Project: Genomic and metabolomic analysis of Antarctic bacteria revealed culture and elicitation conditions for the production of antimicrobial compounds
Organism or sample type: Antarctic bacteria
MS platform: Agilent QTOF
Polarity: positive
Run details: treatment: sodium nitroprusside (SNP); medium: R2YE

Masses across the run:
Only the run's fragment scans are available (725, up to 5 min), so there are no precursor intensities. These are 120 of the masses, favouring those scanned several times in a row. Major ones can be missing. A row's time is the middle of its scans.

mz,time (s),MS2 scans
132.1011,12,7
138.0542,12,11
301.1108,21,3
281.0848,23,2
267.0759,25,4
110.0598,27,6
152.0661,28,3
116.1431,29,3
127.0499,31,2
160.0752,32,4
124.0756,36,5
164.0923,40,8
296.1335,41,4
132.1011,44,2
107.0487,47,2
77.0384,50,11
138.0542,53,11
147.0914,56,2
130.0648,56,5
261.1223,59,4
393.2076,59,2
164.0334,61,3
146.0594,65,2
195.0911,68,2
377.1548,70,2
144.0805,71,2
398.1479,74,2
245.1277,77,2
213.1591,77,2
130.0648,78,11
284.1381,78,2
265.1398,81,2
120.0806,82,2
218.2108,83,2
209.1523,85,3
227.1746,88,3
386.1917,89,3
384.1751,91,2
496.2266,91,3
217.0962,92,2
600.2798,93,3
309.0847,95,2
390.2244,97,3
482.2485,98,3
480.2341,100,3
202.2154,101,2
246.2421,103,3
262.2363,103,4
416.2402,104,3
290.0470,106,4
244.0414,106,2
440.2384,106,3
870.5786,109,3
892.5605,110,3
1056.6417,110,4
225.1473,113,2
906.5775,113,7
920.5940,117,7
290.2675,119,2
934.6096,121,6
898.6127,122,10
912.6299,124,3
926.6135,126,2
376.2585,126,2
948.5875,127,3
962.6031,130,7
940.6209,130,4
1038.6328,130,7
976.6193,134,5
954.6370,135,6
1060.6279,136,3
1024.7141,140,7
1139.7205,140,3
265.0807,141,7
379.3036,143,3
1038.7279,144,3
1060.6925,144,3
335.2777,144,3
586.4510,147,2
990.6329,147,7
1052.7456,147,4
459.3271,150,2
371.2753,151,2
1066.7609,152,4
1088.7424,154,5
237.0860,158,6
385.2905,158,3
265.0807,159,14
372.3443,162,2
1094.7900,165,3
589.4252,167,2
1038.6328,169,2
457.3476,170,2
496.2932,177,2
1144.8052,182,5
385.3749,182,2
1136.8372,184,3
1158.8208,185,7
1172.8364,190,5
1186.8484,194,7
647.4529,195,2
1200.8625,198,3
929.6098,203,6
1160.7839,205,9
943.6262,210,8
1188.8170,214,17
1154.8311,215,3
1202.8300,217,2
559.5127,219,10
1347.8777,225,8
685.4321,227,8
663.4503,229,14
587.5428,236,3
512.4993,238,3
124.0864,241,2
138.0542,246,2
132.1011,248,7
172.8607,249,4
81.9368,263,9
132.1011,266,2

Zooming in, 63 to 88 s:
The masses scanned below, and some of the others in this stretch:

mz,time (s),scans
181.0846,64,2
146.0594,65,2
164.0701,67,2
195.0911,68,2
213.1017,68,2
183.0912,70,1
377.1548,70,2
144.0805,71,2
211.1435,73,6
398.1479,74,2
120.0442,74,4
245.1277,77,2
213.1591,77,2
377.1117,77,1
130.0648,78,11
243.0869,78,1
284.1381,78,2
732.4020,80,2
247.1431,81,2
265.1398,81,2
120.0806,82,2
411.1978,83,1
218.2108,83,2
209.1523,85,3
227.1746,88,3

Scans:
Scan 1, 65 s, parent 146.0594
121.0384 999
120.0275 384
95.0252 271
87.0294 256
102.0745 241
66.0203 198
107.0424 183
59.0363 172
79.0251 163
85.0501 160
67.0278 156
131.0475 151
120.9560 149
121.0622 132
Tentative composition C9H8NO+. A better scan would help confirm this.

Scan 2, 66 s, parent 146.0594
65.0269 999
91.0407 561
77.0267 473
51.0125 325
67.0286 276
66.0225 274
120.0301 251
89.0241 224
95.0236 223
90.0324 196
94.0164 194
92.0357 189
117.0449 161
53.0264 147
Tentative composition C9H8NO+. A better scan would help confirm this.
Annotated peaks: 90.0324: C6H4N+ (loss of C3H4O)

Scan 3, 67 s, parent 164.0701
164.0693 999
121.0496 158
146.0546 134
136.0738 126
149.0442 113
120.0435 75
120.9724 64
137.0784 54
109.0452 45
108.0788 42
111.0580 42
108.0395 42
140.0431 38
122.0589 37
Tentative composition C9H10NO2+.

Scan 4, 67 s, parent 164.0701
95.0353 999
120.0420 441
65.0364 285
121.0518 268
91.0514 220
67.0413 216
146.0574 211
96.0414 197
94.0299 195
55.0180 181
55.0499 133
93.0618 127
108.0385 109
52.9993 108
Ion C9H10NO2+, likely [M+H]+ of C9H9NO2; structure open.
Annotated peaks: 94.0299: C5H4NO+ (loss of C4H6O) | 55.0180: C3H3O+
Possible structures for C9H9NO2 [M+H]+ (probability): 4-(2-oxo-1H-pyridin-4-yl)but-3-enal, O=CCC=Cc1cc[nH]c(=O)c1: 0.10 | 1-(3-methoxy-4-pyridinyl)prop-2-yn-1-ol, C#CC(O)c1ccncc1OC: 0.05 | something else: 0.85

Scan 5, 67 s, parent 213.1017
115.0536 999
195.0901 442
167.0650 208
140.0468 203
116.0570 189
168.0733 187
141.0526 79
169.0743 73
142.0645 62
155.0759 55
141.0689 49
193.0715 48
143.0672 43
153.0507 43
Ion C13H13N2O+, likely [M+H]+ of C13H12N2O; structure open. A better scan would help confirm this.
Annotated peaks: 195.0901: C13H11N2+ (loss of H2O) | 142.0645: C10H8N+ (loss of C3H5NO) | 141.0689: C11H9+ (loss of C2H4N2O) | 115.0536: C9H7+ (loss of C4H6N2O)
Possible structures for C13H12N2O [M+H]+ (probability): Cordysinin C, CC(O)c1nccc2c1[nH]c1ccccc12: 0.13 | 2-(1H-perimidin-2-yl)ethanol, OCCC1=Nc2cccc3cccc(c23)N1: 0.04 | 2-(9H-beta-Carbolin-1-yl)ethanol, OCCc1nccc2c1[nH]c1ccccc12: 0.04 | something else: 0.79

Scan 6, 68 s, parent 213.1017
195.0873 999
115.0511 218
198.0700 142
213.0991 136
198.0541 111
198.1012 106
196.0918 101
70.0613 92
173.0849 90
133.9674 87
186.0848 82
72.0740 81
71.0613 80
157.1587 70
The ion is C13H13N2O+. A better scan would help confirm this.

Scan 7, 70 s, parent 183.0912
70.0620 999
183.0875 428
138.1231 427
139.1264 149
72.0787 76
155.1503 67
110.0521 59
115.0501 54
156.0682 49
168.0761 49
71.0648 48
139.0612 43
The ion is C12H11N2+. A better scan would help confirm this. Much of the strong signal is not assigned to this ion.

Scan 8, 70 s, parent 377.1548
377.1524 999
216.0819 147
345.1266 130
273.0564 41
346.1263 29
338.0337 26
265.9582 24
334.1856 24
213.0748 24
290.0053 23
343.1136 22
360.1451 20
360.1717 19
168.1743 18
Neutral losses: CH4O to 345.1266. Low-mass fragments fit 168.1743 C11H22N+.

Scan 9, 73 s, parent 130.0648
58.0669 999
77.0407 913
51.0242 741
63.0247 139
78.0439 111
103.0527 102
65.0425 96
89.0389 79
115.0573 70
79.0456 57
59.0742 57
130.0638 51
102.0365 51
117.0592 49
The ion is C9H8N+. A better scan would help confirm this. Much of the strong signal is not assigned to this ion.

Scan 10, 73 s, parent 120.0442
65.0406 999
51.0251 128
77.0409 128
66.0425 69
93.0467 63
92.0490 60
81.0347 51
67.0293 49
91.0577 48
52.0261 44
The ion is C7H6NO+. A better scan would help confirm this. Much of the strong signal is not assigned to this ion.

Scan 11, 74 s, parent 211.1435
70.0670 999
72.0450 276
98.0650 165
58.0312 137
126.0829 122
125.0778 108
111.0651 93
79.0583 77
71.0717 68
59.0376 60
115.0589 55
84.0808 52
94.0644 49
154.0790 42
Ion C11H19N2O2+, likely [M+H]+ of C11H18N2O2; structure open. Much of the strong signal is not assigned to this ion.

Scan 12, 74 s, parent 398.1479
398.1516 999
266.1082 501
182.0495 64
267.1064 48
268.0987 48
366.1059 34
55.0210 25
[M+H]+ of C16H23N5O5S; best candidate, uncertain: 2-Methylthioribosyl-trans-zeatin, CSc1nc(NCC=C(C)CO)c2ncn(C3OC(CO)C(O)C3O)c2n1.
Annotated peaks: 398.1516: precursor | 268.0987: C13H18NO3S+ | 266.1082: C11H16N5OS+
Possible structures for C16H23N5O5S [M+H]+ (probability): 2-Methylthioribosyl-trans-zeatin, CSc1nc(NCC=C(C)CO)c2ncn(C3OC(CO)C(O)C3O)c2n1: 0.67 | something else: 0.33

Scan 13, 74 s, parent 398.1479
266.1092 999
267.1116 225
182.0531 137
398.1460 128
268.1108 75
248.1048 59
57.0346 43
Ion C16H24N5O5S+, likely [M+H]+ of C16H23N5O5S; structure open. Likely class: Purine nucleosides.
Annotated peaks: 398.1460: precursor | 248.1048: C9H18N3O3S+ | 57.0346: C3H5O+
Possible structures for C16H23N5O5S [M+H]+ (probability): 2-Methylthioribosyl-trans-zeatin, CSc1nc(NCC=C(C)CO)c2ncn(C3OC(CO)C(O)C3O)c2n1: 0.15 | CSc1nc(NC(O)C=C(C)C)c2ncn(C3OC(CO)C(O)C3O)c2n1: 0.11 | something else: 0.74

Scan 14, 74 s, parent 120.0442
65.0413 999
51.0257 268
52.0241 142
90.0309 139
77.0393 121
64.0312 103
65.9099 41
The ion is C7H6NO+. Much of the strong signal is not assigned to this ion.

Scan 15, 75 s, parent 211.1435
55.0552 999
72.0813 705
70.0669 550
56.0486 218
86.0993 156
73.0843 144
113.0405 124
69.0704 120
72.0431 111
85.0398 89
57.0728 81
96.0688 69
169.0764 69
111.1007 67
Tentative composition C11H19N2O2+.
Annotated peaks: 85.0398: C3H5N2O+ | 72.0813: C4H10N+ | 72.0431: C3H6NO+ | 69.0704: C5H9+ | 56.0486: C3H6N+ | 55.0552: C4H7+

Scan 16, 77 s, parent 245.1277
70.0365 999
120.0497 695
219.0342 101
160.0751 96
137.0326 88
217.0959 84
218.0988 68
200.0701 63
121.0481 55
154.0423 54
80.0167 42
Tentative composition C14H17N2O2+. A better scan would help confirm this.

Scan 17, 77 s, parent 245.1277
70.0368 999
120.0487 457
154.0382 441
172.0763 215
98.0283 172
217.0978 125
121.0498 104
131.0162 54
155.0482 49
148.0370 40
Tentative composition C14H17N2O2+. A better scan would help confirm this. Much of the strong signal is not assigned to this ion.

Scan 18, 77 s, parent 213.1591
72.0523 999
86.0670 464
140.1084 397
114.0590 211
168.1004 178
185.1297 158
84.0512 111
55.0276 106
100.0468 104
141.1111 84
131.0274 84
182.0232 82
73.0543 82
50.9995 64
Neutral losses: C2H7N to 168.1004. Low-mass fragments fit 55.0276 C2H3N2+.

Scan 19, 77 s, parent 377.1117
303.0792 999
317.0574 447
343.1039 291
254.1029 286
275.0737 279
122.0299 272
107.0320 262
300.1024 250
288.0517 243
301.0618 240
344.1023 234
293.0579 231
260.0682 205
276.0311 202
Low-mass fragments fit 107.0320 C3H7O4+.

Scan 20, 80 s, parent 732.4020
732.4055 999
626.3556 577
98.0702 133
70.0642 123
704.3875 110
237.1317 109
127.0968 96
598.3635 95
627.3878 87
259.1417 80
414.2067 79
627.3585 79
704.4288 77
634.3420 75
Low-mass fragments fit 70.0642 C4H8N+. Commonly read as 70.0642 (proline immonium), though other structures fit.

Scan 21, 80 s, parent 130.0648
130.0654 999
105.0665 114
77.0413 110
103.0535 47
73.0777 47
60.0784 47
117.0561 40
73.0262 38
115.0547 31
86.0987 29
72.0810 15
Tentative composition C9H8N+. Possibly formed in the source.

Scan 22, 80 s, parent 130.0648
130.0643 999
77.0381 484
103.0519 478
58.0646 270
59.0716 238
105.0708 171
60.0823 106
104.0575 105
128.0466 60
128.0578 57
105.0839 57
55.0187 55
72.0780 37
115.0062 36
The ion is C9H8N+. A better scan would help confirm this.

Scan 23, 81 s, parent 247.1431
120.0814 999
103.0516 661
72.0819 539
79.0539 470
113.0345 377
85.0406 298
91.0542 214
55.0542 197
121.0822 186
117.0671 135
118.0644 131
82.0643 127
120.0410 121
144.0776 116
Tentative composition C14H19N2O2+.
Annotated peaks: 120.0814: C8H10N+ | 118.0644: C8H8N+ | 117.0671: C4H9N2O2+ | 113.0345: C4H5N2O2+ | 91.0542: C7H7+ | 85.0406: C3H5N2O+ | 82.0643: C5H8N+ | 79.0539: C6H7+ | 72.0819: C4H10N+ | 55.0542: C4H7+

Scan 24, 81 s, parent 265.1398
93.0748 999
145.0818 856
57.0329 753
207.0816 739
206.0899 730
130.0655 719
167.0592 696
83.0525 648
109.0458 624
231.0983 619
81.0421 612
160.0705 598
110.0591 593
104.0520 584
Low-mass fragments fit 130.0655 C9H8N+, 57.0329 C3H5O+. Commonly read as 130.0655 (indole methylene), though other structures fit.

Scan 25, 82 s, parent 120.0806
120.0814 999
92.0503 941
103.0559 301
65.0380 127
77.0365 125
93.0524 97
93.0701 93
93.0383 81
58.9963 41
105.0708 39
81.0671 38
The ion is C8H10N+. A better scan would help confirm this.
Annotated peaks: 120.0814: precursor | 93.0701: C7H9+ (loss of HCN) | 92.0503: C6H6N+ (loss of C2H4) | 65.0380: C5H5+ (loss of C3H5N)

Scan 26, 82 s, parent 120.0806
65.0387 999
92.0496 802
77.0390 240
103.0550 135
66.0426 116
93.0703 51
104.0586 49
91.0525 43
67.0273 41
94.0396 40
The ion is C8H10N+. A better scan would help confirm this.
Annotated peaks: 103.0550: C8H7+ (loss of NH3) | 93.0703: C7H9+ (loss of HCN) | 92.0496: C6H6N+ (loss of C2H4) | 91.0525: C7H7+ (loss of CH3N) | 77.0390: C6H5+ (loss of C2H5N) | 65.0387: C5H5+ (loss of C3H5N)

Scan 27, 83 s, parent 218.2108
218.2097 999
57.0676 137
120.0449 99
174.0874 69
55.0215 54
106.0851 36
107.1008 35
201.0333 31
Tentative composition C12H28NO2+.

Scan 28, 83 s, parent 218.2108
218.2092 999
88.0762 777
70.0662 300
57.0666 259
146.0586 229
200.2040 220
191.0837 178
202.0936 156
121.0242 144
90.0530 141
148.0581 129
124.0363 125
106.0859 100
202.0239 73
The ion is C12H28NO2+.

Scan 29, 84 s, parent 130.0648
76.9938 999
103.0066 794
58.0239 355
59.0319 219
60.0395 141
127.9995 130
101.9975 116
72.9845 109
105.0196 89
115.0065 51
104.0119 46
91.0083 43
Tentative composition C9H8N+. A better scan would help confirm this.

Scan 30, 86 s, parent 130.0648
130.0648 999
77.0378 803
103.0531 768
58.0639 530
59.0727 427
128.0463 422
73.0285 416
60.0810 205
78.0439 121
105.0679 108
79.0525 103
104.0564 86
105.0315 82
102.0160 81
The ion is C9H8N+. A better scan would help confirm this.

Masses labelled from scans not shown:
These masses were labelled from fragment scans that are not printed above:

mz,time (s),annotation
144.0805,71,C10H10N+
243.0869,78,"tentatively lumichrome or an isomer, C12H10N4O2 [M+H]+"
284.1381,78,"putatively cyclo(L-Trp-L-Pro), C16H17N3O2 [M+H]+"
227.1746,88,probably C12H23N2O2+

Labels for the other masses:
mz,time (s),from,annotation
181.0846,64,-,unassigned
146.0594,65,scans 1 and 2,tentatively C9H8NO+
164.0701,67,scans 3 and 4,probably C9H9NO2 [M+H]+
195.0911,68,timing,probably [M+H-H2O]+ of the molecule that gives 213.1017 (C13H12N2O)
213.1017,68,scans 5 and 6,probably C13H12N2O [M+H]+
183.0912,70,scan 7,probably C12H11N2+ (the spectrum may be mixed)
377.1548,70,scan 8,unassigned
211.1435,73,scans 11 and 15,probably C11H18N2O2 [M+H]+ (the spectrum may be mixed)
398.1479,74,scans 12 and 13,"tentatively 2-Methylthioribosyl-trans-zeatin, C16H23N5O5S [M+H]+"
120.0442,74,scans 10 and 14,probably C7H6NO+ (the spectrum may be mixed)
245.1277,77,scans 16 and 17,tentatively C14H17N2O2+
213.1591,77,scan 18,unassigned
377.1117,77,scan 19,unassigned
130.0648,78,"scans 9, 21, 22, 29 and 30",probably C9H8N+ (the spectrum may be mixed)
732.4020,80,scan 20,unassigned
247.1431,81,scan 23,tentatively C14H19N2O2+
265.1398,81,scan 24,unassigned
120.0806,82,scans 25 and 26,probably C8H10N+
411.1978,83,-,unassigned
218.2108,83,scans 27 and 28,tentatively C12H28NO2+
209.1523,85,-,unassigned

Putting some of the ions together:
- At 68 s, 2 masses probably come from one molecule, C13H12N2O: 213.1017 [M+H]+ and 195.0911 [M+H-H2O]+.